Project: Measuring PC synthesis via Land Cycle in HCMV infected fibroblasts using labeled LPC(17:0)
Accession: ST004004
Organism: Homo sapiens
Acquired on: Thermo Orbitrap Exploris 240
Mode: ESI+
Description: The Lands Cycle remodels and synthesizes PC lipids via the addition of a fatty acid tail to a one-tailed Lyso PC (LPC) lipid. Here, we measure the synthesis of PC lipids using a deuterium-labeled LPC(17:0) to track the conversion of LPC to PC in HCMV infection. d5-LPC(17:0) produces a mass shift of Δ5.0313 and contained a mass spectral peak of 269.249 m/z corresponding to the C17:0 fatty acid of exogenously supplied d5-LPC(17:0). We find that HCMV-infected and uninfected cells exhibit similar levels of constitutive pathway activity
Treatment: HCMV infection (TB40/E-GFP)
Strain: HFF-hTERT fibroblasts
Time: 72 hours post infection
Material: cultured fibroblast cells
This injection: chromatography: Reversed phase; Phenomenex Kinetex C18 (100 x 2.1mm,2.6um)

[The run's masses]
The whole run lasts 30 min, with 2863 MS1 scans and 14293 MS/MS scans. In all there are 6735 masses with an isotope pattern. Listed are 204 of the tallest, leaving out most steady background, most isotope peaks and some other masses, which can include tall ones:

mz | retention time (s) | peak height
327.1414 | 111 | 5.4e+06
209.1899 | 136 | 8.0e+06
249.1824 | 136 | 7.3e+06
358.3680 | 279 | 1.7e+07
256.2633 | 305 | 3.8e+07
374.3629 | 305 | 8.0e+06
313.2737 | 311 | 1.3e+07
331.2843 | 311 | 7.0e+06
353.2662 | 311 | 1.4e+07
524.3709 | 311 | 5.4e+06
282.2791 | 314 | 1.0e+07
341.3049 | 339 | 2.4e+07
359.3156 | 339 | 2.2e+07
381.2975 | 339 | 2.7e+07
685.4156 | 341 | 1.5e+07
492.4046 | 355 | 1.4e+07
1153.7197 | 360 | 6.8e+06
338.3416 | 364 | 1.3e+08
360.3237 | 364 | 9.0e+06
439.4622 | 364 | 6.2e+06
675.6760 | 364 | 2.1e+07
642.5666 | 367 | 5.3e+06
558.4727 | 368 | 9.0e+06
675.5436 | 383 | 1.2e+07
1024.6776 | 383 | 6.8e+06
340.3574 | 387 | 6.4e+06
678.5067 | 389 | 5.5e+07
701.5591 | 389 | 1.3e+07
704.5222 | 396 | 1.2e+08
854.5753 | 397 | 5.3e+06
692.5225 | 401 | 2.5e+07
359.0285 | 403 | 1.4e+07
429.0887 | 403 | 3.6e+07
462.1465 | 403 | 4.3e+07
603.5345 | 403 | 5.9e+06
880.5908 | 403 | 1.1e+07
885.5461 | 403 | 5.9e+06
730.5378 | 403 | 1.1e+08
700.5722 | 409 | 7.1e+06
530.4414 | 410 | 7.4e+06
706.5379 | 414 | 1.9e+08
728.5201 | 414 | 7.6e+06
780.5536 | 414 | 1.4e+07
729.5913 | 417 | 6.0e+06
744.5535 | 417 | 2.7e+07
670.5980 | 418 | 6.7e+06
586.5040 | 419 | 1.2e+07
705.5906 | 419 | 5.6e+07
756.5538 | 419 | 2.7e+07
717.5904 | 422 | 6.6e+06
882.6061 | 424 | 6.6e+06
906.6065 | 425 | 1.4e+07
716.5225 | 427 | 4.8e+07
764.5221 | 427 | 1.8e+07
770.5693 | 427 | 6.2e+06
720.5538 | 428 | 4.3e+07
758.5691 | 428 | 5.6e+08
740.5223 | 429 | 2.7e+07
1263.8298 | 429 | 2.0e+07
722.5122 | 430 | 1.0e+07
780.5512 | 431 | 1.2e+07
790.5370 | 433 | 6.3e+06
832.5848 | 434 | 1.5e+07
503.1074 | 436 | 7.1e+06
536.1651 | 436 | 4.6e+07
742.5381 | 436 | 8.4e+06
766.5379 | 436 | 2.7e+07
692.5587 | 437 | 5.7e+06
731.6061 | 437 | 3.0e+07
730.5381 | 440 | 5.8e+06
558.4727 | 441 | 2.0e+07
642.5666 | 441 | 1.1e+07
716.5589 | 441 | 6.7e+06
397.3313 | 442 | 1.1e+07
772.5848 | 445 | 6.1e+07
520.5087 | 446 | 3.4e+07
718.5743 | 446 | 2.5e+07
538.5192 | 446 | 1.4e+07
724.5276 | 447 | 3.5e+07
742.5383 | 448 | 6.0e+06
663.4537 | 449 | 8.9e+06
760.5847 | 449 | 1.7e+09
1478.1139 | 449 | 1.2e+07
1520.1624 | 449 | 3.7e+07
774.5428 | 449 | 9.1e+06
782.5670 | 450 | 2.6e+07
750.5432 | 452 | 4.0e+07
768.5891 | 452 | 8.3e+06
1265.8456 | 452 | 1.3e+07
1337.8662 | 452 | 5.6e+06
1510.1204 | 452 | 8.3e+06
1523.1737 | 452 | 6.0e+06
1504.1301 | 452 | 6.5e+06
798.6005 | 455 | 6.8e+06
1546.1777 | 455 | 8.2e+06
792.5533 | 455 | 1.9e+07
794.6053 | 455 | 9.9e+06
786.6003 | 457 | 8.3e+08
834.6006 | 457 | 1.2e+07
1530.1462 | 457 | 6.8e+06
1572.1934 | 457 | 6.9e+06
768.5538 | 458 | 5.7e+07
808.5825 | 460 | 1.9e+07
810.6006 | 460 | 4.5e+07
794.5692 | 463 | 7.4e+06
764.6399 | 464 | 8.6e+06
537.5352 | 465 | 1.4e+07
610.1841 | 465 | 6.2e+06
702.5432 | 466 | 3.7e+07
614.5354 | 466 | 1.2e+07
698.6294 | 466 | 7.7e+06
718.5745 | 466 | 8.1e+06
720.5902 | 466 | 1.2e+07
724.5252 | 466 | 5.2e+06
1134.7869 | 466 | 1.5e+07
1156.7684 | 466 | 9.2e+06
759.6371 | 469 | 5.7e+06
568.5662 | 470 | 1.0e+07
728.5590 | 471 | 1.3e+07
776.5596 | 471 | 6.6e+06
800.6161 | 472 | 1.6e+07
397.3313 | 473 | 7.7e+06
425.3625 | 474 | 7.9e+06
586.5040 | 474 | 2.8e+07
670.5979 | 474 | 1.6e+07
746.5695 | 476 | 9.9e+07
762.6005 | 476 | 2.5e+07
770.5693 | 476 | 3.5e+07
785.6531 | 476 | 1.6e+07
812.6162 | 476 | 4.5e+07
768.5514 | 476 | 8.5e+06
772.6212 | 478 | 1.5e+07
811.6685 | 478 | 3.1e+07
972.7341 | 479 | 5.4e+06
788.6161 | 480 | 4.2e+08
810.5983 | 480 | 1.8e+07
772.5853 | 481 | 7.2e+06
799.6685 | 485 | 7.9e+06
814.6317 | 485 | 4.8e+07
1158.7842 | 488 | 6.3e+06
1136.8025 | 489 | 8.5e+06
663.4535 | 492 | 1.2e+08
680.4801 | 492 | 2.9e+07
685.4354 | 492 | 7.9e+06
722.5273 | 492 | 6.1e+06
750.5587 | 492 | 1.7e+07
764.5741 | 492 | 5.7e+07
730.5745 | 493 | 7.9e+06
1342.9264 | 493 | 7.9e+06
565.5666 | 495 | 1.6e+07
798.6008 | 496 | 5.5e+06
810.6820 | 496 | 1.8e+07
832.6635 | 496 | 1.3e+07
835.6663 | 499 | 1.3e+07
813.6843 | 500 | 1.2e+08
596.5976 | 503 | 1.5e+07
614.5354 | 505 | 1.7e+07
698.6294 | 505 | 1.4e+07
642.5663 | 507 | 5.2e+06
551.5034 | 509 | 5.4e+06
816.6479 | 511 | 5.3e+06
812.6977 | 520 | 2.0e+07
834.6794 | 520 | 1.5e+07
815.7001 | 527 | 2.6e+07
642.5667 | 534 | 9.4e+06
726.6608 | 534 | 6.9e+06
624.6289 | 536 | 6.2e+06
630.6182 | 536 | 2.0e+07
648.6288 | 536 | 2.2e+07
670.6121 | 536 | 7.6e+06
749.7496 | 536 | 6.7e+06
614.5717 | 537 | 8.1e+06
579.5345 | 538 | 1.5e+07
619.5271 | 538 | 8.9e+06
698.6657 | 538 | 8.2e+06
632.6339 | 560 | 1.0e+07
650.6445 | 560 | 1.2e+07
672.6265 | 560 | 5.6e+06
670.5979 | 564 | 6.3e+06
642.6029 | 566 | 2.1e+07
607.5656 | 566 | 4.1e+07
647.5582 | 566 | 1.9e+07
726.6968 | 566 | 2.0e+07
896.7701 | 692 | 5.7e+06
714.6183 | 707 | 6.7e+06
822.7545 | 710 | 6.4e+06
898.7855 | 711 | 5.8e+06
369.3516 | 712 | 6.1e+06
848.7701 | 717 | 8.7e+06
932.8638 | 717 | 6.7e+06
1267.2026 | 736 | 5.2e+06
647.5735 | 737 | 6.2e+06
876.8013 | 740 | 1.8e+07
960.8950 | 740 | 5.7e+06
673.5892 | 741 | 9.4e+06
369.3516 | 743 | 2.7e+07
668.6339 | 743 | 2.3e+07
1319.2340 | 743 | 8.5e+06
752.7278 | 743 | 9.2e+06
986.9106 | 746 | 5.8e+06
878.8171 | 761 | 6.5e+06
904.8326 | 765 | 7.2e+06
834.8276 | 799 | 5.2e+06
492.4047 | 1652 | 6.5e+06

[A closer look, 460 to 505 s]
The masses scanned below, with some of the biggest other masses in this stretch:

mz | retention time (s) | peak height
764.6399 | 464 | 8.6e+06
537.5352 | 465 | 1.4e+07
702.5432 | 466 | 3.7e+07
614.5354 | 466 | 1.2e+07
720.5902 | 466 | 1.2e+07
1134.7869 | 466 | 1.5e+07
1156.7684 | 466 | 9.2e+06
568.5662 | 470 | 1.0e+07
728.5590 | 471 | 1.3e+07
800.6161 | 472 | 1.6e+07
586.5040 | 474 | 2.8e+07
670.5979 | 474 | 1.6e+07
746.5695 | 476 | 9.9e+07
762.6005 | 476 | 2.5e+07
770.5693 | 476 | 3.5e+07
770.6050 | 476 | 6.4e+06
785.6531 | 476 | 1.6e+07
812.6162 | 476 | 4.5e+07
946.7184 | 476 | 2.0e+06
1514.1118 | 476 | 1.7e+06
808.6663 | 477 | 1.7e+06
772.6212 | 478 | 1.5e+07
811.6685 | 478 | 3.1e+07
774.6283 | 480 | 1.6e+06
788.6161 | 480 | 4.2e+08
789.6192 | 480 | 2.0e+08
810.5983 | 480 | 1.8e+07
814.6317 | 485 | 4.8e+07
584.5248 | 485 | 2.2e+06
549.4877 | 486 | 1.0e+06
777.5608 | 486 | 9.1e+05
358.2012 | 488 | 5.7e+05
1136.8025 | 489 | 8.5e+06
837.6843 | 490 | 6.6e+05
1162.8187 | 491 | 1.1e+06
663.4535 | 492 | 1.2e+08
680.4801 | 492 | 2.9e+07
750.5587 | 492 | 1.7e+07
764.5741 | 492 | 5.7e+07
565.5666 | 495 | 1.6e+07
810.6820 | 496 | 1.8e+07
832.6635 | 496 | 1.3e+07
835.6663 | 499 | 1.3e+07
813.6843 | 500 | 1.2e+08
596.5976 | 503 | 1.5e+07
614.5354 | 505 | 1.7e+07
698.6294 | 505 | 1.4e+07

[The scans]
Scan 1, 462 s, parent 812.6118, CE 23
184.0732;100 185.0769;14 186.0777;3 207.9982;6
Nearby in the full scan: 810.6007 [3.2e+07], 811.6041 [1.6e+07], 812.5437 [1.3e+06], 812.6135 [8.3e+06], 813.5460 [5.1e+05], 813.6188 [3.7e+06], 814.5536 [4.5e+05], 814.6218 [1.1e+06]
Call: Best ion formula, uncertain: C44H88NNaO8P+. Another ion of the same compound would help confirm this. (p = 0.81).
Peak formulas, by exact mass: 207.9982 = C3H8NNaO6P+

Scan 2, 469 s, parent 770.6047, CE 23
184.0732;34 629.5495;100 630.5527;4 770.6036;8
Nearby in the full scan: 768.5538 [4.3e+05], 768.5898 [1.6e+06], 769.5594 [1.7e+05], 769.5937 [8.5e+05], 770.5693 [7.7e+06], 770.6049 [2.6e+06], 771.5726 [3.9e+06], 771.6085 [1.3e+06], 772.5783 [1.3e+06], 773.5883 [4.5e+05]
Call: Tentatively the lipid PC O-36:3 (C44H85NO7P, [M]+). (p = 0.54) The spectrum may be mixed.
Peak formulas, by exact mass: 770.6036 = C44H85NO7P+ precursor; 629.5495 = C41H73O4+; 184.0732 = C5H15NO4P+

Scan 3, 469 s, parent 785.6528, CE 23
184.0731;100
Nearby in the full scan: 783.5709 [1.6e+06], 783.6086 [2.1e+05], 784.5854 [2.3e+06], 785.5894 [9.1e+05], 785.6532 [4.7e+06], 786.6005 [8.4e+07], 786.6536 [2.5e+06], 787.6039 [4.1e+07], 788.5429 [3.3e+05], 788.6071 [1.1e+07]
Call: Probably SM 40:2;O2, C45H89N2O6P, as [M+H]+. A better scan would help confirm this. (p = 0.90).
Peak formulas, by exact mass: 184.0731 = C5H15NO4P+

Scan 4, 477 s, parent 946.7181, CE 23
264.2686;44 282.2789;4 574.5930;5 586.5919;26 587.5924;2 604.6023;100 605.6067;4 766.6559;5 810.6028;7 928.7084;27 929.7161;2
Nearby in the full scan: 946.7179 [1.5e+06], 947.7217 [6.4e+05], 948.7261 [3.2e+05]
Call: Likely formula C52H99NO13 ([M+H]+, ion C52H100NO13+). (p = 0.96). Class: Sphingolipids.
Peak formulas, by exact mass: 928.7084 = C52H98NO12+ (H2O lost); 766.6559 = C46H88NO7+; 604.6023 = C40H78NO2+; 586.5919 = C40H76NO+; 574.5930 = C39H76NO+; 264.2686 = C18H34N+

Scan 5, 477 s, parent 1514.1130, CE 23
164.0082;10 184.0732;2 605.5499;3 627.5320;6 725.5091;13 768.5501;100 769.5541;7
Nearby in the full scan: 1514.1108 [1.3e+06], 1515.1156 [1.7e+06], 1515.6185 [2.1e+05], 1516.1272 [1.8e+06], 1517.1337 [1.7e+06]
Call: The ion is C82H160N2NaO16P2+. Another ion of the same compound would help confirm this. Some main peaks are unassigned, so the spectrum may be mixed.

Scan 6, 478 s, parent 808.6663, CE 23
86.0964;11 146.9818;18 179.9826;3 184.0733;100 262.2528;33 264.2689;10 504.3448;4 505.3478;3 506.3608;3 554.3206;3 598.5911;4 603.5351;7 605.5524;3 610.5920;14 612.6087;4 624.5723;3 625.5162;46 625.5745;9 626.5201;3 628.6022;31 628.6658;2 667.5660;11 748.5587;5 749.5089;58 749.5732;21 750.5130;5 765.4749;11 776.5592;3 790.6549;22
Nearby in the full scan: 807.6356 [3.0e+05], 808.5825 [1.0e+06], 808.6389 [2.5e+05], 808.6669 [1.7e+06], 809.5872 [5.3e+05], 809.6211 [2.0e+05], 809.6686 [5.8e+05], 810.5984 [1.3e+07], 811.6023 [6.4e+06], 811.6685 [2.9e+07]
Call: Mass differences fit H2O to 790.6549, C6H12O6 to 628.6022.

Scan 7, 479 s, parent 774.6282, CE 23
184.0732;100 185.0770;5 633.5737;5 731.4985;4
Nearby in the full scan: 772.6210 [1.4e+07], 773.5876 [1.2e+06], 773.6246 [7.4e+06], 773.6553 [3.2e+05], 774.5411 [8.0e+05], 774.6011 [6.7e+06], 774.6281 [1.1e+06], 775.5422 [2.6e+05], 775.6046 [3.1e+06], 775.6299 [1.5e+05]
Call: Probably PC O-36:2, C44H86NO7P, as [M+H]+. The selected precursor is its M+2 isotope peak. (p = 0.90) The spectrum may be mixed.

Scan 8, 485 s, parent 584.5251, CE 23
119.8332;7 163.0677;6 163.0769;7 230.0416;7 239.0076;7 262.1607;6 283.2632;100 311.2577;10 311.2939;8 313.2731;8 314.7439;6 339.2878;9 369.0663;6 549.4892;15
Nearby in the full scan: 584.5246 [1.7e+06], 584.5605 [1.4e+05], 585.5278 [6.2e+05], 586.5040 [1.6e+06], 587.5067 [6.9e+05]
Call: Likely formula C35H66O5 ([M+NH4]+, ion C35H70NO5+). (p = 1.00). Class: Glycerolipids.
Peak formulas, by exact mass: 313.2731 = C19H37O3+; 311.2939 = C20H39O2+; 311.2577 = C19H35O3+; 283.2632 = C18H35O2+

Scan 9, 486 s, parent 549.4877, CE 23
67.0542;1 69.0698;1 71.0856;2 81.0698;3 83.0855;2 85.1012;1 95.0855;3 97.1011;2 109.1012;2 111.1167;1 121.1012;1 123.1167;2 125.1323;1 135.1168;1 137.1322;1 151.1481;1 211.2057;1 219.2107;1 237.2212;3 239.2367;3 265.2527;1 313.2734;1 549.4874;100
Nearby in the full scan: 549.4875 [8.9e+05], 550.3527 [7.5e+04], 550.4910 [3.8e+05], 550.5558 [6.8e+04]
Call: Likely formula C35H66O5 ([M+H-H2O]+, ion C35H65O4+). (p = 0.94). Class: Glycerolipids.
Peak formulas, by exact mass: 549.4874 = C35H65O4+ precursor; 313.2734 = C19H37O3+; 265.2527 = C18H33O+; 239.2367 = C16H31O+; 237.2212 = C16H29O+; 219.2107 = C16H27+; 211.2057 = C14H27O+; 151.1481 = C11H19+; 137.1322 = C10H17+; 135.1168 = C10H15+; 125.1323 = C9H17+; 123.1167 = C9H15+; 121.1012 = C9H13+; 111.1167 = C8H15+; 109.1012 = C8H13+; 97.1011 = C7H13+; 95.0855 = C7H11+; 85.1012 = C6H13+; 83.0855 = C6H11+; 81.0698 = C6H9+; 71.0856 = C5H11+; 69.0698 = C5H9+; 67.0542 = C5H7+

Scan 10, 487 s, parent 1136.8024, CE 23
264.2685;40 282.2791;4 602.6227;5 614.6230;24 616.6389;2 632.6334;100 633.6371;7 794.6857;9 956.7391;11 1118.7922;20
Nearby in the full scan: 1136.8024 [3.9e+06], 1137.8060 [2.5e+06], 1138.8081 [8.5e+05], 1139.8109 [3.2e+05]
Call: Likely formula C60H113NO18 ([M+H]+, ion C60H114NO18+). (p = 0.97). Class: Sphingolipids.
Candidates for C60H113NO18 [M+H]+, with the chance of each: CCCCCCCCCCCCCC=CC(O)C(COC1OC(CO)C(OC2OC(CO)C(OC3OC(CO)C(O)C(O)C3O)C(O)C2O)C(O)C1O)NC(=O)CCCCCCCCCCCCCCCCCCCCCCC, p=22%; CCCCCCCCCCCCCC=CC(O)C(COC1OC(CO)C(O)C(OC2OC(CO)C(O)C(O)C2O)C1OC1OC(CO)C(O)C(O)C1O)NC(=O)CCCCCCCCCCCCCCCCCCCCCCC, p=11%; CCCCCCCCCCCCCC=CC(O)C(COC1OC(COC2OC(CO)C(OC3OC(CO)C(O)C(O)C3O)C(O)C2O)C(O)C(O)C1O)NC(=O)CCCCCCCCCCCCCCCCCCCCCCC, p=9%; iGb3Cer d18:1/24:0, CCCCCCCCCCCCCC=CC(O)C(COC1OC(CO)C(OC2OC(CO)C(O)C(OC3OC(CO)C(O)C(O)C3O)C2O)C(O)C1O)NC(=O)CCCCCCCCCCCCCCCCCCCCCCC, p=8%; none of these, p=50%
Peak formulas, by exact mass: 1118.7922 = C60H112NO17+ (H2O lost); 956.7391 = C54H102NO12+; 794.6857 = C48H92NO7+; 632.6334 = C42H82NO2+; 264.2685 = C18H34N+

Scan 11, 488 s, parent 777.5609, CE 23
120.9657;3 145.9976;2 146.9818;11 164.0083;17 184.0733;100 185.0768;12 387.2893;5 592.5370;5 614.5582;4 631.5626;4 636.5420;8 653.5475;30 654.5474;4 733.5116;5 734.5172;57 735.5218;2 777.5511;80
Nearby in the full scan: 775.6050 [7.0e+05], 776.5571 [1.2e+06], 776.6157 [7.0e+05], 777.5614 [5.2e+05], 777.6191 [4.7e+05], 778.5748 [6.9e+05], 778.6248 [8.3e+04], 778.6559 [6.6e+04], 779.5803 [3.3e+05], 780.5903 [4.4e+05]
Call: Best ion formula, uncertain: C45H79NO7P+. The selected precursor is its M+1 isotope peak.

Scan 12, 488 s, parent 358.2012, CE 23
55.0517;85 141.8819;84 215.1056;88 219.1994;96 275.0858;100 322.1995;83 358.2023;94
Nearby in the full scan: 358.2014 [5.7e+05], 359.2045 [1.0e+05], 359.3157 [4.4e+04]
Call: The ion is C21H28NO4+. A better scan would help confirm this.

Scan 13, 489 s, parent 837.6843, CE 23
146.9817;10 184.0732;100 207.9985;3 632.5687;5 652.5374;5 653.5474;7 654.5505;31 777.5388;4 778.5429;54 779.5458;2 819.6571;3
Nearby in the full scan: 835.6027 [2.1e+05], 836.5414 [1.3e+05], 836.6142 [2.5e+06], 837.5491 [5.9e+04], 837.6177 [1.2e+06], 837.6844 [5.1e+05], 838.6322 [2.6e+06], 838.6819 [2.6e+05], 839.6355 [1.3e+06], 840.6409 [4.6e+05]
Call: Probably SM 44:4;O2, C49H93N2O6P, as [M+H]+. (p = 0.79) The spectrum may be mixed.
Peak formulas, by exact mass: 184.0732 = C5H15NO4P+

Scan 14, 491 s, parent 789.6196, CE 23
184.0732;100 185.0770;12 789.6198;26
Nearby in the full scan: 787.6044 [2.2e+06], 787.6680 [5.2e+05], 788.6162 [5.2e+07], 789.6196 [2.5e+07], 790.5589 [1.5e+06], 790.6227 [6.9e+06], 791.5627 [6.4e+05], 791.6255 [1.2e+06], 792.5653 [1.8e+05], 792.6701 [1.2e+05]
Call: Probably PC 36:1, C44H86NO8P, as [M+H]+. The selected precursor is its M+1 isotope peak. (p = 0.88)

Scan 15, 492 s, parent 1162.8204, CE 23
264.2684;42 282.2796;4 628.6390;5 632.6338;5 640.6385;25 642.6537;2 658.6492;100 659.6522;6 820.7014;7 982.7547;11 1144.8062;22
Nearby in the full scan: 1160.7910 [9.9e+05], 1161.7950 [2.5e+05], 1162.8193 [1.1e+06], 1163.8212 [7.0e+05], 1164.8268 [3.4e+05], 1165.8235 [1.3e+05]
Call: Likely formula C62H115NO18 ([M+H]+, ion C62H116NO18+). (p = 0.99). Class: Sphingolipids.
Candidates for C62H115NO18 [M+H]+, with the chance of each: CCCCCCCCC=CCCCCCCCCCCCCCCCC(=O)NC(COC1OC(CO)C(OC2OC(CO)C(OC3OC(CO)C(O)C(O)C3O)C(O)C2O)C(O)C1O)C(O)C=CCCCCCCCCCCCCC, p=16%; iGb3Cer d18:1/26:1, CCCCCCCCC=CCCCCCCCCCCCCCCCC(=O)NC(COC1OC(CO)C(OC2OC(CO)C(O)C(OC3OC(CO)C(O)C(O)C3O)C2O)C(O)C1O)C(O)C=CCCCCCCCCCCCCC, p=3%; CCCCCC=CCCC=CC(O)C(COC1OC(CO)C(OC2OC(CO)C(OC3OC(CO)C(O)C(O)C3O)C(O)C2O)C(O)C1O)NC(=O)CCCCCCCCCCCCCCCCCCCCCCCCCCCCC, p=3%; none of these, p=78%
Peak formulas, by exact mass: 1144.8062 = C62H114NO17+ (H2O lost); 982.7547 = C56H104NO12+; 820.7014 = C50H94NO7+; 658.6492 = C44H84NO2+; 264.2684 = C18H34N+

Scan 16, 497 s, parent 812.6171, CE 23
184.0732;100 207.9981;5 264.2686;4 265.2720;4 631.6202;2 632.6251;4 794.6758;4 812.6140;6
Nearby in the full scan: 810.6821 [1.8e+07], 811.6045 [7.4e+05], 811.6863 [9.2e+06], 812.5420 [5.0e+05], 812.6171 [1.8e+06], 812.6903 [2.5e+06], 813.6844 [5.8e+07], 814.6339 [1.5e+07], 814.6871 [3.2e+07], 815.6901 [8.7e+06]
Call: [M+H]+ of PC 38:3, C46H86NO8P. (p = 0.97).
Peak formulas, by exact mass: 812.6140 = C46H87NO8P+ precursor; 264.2686 = C18H34N+; 184.0732 = C5H15NO4P+

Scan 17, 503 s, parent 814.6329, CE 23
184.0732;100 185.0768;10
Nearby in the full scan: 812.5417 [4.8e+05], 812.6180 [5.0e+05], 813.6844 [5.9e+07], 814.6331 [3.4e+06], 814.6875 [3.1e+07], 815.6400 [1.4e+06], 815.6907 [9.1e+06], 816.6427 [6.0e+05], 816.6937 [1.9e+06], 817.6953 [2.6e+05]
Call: Likely formula C46H88NO8P ([M+H]+, ion C46H89NO8P+). (p = 1.00). Class: Glycerophospholipids.
Peak formulas, by exact mass: 184.0732 = C5H15NO4P+

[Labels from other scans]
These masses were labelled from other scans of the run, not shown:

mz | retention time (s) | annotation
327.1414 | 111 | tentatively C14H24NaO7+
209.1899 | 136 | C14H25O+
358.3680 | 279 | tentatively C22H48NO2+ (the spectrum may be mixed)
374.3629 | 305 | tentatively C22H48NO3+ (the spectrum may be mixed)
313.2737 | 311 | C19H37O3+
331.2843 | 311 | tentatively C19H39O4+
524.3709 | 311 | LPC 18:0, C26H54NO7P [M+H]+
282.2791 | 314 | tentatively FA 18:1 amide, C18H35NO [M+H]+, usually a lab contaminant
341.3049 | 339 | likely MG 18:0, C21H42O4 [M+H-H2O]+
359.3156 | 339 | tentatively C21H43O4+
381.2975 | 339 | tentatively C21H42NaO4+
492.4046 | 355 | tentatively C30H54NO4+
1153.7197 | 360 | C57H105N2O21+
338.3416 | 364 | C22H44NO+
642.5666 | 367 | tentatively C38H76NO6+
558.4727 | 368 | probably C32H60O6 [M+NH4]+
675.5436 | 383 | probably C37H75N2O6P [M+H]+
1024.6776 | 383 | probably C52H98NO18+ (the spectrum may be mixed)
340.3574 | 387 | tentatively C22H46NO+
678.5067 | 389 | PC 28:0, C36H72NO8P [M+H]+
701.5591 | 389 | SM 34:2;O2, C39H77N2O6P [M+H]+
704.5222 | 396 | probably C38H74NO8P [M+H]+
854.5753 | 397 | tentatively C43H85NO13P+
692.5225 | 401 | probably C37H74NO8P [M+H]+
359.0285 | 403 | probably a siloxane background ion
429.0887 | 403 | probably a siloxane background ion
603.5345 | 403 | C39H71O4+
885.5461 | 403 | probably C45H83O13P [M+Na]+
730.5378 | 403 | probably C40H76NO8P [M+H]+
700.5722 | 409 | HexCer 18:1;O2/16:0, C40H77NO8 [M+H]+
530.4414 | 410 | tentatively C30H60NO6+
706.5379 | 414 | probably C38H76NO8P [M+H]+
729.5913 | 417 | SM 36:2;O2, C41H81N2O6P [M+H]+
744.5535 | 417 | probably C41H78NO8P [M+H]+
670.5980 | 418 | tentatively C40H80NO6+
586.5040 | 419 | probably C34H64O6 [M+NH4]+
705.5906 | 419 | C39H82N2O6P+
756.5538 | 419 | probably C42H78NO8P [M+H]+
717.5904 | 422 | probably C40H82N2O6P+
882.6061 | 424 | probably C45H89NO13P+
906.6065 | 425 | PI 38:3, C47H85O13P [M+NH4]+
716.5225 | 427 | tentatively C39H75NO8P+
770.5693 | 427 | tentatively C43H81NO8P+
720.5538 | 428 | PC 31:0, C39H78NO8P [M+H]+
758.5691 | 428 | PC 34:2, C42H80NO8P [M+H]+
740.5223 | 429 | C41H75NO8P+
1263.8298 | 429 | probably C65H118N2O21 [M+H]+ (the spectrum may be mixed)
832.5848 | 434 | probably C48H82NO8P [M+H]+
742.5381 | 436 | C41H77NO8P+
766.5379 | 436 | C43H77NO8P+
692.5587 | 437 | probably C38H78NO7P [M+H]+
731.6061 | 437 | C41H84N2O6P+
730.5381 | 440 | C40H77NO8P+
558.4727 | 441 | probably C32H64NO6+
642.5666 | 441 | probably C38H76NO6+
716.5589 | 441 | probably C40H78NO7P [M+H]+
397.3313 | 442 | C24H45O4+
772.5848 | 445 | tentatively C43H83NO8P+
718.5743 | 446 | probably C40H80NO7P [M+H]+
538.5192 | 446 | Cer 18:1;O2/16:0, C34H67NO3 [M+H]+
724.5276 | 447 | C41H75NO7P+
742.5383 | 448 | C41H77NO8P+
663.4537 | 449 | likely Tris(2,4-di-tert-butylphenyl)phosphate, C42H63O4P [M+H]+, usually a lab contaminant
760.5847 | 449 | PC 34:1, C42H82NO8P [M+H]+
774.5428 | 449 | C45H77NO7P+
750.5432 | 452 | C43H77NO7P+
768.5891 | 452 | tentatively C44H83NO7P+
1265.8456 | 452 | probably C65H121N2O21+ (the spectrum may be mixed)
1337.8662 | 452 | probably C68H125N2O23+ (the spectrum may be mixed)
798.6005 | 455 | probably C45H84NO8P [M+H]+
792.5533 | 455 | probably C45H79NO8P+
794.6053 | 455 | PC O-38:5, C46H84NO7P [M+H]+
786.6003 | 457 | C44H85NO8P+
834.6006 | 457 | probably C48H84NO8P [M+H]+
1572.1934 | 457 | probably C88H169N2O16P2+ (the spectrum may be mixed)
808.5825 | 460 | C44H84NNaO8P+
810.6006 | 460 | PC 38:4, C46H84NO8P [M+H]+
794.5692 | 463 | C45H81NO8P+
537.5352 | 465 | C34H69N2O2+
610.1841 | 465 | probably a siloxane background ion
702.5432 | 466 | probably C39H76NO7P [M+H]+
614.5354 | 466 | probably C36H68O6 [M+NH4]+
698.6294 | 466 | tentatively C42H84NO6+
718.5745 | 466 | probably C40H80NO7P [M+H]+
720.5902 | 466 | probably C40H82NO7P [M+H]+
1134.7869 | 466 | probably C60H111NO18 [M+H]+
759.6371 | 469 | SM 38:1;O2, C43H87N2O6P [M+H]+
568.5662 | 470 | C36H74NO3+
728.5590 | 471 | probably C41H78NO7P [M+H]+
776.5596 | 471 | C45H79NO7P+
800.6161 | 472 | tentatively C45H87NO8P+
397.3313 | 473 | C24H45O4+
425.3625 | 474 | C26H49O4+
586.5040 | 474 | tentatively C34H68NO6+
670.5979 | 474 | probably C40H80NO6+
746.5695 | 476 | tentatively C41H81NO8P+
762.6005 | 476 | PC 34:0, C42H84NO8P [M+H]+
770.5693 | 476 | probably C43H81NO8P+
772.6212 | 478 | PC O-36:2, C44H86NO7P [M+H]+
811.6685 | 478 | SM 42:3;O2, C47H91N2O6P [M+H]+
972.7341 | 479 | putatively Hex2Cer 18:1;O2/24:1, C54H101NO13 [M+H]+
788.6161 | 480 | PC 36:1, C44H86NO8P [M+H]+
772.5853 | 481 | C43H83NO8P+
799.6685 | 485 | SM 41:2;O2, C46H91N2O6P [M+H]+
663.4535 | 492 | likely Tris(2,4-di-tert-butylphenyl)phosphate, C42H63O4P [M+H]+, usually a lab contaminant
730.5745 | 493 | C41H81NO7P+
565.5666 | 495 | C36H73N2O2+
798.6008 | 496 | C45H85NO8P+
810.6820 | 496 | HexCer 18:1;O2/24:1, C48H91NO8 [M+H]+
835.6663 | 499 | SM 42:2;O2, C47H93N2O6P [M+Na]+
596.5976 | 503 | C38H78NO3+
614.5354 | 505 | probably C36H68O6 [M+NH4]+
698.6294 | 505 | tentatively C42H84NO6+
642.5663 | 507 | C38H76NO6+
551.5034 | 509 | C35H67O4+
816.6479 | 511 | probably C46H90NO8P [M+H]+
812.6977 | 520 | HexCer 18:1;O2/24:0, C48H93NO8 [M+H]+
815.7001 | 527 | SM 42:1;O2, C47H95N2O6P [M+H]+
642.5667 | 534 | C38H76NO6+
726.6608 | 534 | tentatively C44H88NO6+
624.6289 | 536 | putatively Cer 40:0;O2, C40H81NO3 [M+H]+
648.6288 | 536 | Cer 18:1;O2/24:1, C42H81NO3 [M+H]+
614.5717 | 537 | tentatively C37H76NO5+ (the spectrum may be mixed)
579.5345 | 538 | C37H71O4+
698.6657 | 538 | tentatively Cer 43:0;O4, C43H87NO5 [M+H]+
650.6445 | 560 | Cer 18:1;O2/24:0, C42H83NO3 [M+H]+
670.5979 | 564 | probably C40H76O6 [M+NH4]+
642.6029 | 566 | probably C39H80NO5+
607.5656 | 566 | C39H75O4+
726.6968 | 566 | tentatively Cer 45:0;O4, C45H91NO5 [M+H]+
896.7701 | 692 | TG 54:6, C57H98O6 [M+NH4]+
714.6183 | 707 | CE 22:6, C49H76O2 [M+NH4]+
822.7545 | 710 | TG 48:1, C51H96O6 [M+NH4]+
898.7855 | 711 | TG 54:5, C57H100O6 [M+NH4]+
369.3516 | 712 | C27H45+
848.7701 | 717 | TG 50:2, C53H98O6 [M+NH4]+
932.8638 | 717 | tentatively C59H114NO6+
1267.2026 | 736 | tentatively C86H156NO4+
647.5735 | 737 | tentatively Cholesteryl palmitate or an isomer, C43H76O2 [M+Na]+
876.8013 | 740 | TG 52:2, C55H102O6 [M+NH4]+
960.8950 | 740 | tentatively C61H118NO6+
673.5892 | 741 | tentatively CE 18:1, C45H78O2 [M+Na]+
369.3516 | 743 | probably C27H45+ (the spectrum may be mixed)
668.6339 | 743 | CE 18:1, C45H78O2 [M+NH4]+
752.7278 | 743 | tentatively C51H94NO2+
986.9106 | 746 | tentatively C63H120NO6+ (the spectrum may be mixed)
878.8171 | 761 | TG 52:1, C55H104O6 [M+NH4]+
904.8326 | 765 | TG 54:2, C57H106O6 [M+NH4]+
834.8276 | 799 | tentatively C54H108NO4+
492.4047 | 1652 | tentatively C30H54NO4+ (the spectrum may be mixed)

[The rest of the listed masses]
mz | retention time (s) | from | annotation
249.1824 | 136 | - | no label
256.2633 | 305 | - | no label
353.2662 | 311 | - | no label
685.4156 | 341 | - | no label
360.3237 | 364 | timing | probably [M+Na]+ of the molecule that gives 338.3416 (C22H43NO)
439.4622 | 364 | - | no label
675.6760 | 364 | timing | probably [2M+H]+ of the molecule that gives 338.3416 (C22H43NO)
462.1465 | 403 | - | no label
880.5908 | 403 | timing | probably [M+NH4]+ of the molecule that gives 885.5461 (C45H83O13P)
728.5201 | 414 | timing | probably [M+Na]+ of the molecule that gives 706.5379 (C38H76NO8P)
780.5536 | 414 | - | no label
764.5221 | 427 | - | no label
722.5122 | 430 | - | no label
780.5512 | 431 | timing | probably [M+Na]+ of the molecule that gives 758.5691 (PC 34:2)
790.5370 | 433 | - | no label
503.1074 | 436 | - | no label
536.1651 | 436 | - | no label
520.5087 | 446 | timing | probably [M+H-H2O]+ of the molecule that gives 538.5192 (Cer 18:1;O2/16:0)
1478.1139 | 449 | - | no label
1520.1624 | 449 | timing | probably [2M+H]+ of the molecule that gives 760.5847 (PC 34:1)
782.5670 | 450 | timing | probably [M+Na]+ of the molecule that gives 760.5847 (PC 34:1)
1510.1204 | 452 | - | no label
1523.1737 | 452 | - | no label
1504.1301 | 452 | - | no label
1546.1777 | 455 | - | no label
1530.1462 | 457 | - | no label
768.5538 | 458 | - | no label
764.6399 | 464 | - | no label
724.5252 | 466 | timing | probably [M+Na]+ of the molecule that gives 702.5432 (C39H76NO7P)
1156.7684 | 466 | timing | probably [M+Na]+ of the molecule that gives 1134.7869 (C60H111NO18)
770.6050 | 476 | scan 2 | tentatively PC O-36:3, C44H85NO7P [M]+ (the spectrum may be mixed)
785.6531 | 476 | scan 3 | likely SM 40:2;O2, C45H89N2O6P [M+H]+
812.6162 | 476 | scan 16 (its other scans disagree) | PC 38:3, C46H86NO8P [M+H]+
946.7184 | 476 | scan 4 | probably C52H99NO13 [M+H]+
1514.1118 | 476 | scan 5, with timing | probably [2M+Na]+ of the molecule that gives 746.5695 (tentatively C41H80NO8P)
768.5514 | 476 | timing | probably [M+Na]+ of the molecule that gives 746.5695 (tentatively C41H80NO8P)
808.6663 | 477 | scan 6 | no label
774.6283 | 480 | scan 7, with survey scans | probably an isotope peak of 772.6212
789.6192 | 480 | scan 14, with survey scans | probably an isotope peak of 788.6161
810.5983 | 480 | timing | probably [M+Na]+ of the molecule that gives 788.6161 (PC 36:1)
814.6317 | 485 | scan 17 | probably C46H88NO8P [M+H]+
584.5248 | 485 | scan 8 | probably C35H66O5 [M+NH4]+
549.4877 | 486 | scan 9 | probably C35H66O5 [M+H-H2O]+
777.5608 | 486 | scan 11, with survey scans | probably an isotope peak of 776.5573
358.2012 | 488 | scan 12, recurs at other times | probably C21H28NO4+ (perhaps background, or a peak's tail)
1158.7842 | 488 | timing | probably [M+Na]+ of the molecule that gives 1136.8025 (C60H113NO18)
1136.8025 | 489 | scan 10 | probably C60H113NO18 [M+H]+
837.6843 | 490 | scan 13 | likely SM 44:4;O2, C49H93N2O6P [M+H]+ (the spectrum may be mixed)
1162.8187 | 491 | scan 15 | probably C62H115NO18 [M+H]+
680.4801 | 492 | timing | probably [M+NH4]+ of the molecule that gives 663.4535 (likely Tris(2,4-di-tert-butylphenyl)phosphate), usually a lab contaminant
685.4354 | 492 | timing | probably [M+Na]+ of the molecule that gives 663.4535 (likely Tris(2,4-di-tert-butylphenyl)phosphate), usually a lab contaminant
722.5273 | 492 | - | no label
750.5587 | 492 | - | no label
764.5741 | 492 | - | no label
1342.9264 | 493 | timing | probably [2M+NH4]+ of the molecule that gives 663.4535 (likely Tris(2,4-di-tert-butylphenyl)phosphate), usually a lab contaminant
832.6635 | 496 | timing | probably [M+Na]+ of the molecule that gives 810.6820 (HexCer 18:1;O2/24:1)
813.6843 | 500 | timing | probably [M+H]+ of the molecule that gives 835.6663 (SM 42:2;O2)
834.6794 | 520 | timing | probably [M+Na]+ of the molecule that gives 812.6977 (HexCer 18:1;O2/24:0)
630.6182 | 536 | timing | probably [M+H-H2O]+ of the molecule that gives 648.6288 (Cer 18:1;O2/24:1)
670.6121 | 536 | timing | probably [M+Na]+ of the molecule that gives 648.6288 (Cer 18:1;O2/24:1)
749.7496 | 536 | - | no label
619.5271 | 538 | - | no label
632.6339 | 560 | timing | probably [M+H-H2O]+ of the molecule that gives 650.6445 (Cer 18:1;O2/24:0)
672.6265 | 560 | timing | probably [M+Na]+ of the molecule that gives 650.6445 (Cer 18:1;O2/24:0)
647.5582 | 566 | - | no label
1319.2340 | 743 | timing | probably [2M+NH4]+ of the molecule that gives 668.6339 (CE 18:1)

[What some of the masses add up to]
- At 364 s, 3 masses probably come from one molecule, C22H43NO: 338.3416 [M+H]+, 360.3237 [M+Na]+ and 675.6760 [2M+H]+.
- At 403 s, 2 masses probably come from one molecule, C45H83O13P: 885.5461 [M+Na]+ and 880.5908 [M+NH4]+.
- At 414 s, 2 masses probably come from one molecule, C38H76NO8P: 706.5379 [M+H]+ and 728.5201 [M+Na]+.
- At 428 s, 2 masses probably come from one molecule, PC 34:2 (C42H80NO8P): 758.5691 [M+H]+ and 780.5512 [M+Na]+.
- At 446 s, 2 masses probably come from one molecule, Cer 18:1;O2/16:0 (C34H67NO3): 538.5192 [M+H]+ and 520.5087 [M+H-H2O]+.
- At 449 s, 3 masses probably come from one molecule, PC 34:1 (C42H82NO8P): 760.5847 [M+H]+, 782.5670 [M+Na]+ and 1520.1624 [2M+H]+.
- At 466 s, 2 masses probably come from one molecule, C39H76NO7P: 702.5432 [M+H]+ and 724.5252 [M+Na]+.
- At 466 s, 2 masses probably come from one molecule, C60H111NO18: 1134.7869 [M+H]+ and 1156.7684 [M+Na]+.
- At 476 s, 3 masses probably come from one molecule, C41H80NO8P: 746.5695 [M+H]+, 768.5514 [M+Na]+ and 1514.1118 [2M+Na]+.
- At 480 s, 2 masses probably come from one molecule, PC 36:1 (C44H86NO8P): 788.6161 [M+H]+ and 810.5983 [M+Na]+.
- At 489 s, 2 masses probably come from one molecule, C60H113NO18: 1136.8025 [M+H]+ and 1158.7842 [M+Na]+.
- At 492 s, 4 masses probably come from one molecule, likely Tris(2,4-di-tert-butylphenyl)phosphate (C42H63O4P), usually a lab contaminant: 663.4535 [M+H]+, 685.4354 [M+Na]+, 680.4801 [M+NH4]+ and 1342.9264 [2M+NH4]+.
- At 496 s, 2 masses probably come from one molecule, HexCer 18:1;O2/24:1 (C48H91NO8): 810.6820 [M+H]+ and 832.6635 [M+Na]+.
- At 499 s, 2 masses probably come from one molecule, SM 42:2;O2 (C47H93N2O6P): 835.6663 [M+Na]+ and 813.6843 [M+H]+.
- At 520 s, 2 masses probably come from one molecule, HexCer 18:1;O2/24:0 (C48H93NO8): 812.6977 [M+H]+ and 834.6794 [M+Na]+.
- At 536 s, 3 masses probably come from one molecule, Cer 18:1;O2/24:1 (C42H81NO3): 648.6288 [M+H]+, 670.6121 [M+Na]+ and 630.6182 [M+H-H2O]+.
- At 560 s, 3 masses probably come from one molecule, Cer 18:1;O2/24:0 (C42H83NO3): 650.6445 [M+H]+, 672.6265 [M+Na]+ and 632.6339 [M+H-H2O]+.
- At 743 s, 2 masses probably come from one molecule, CE 18:1 (C45H78O2): 668.6339 [M+NH4]+ and 1319.2340 [2M+NH4]+.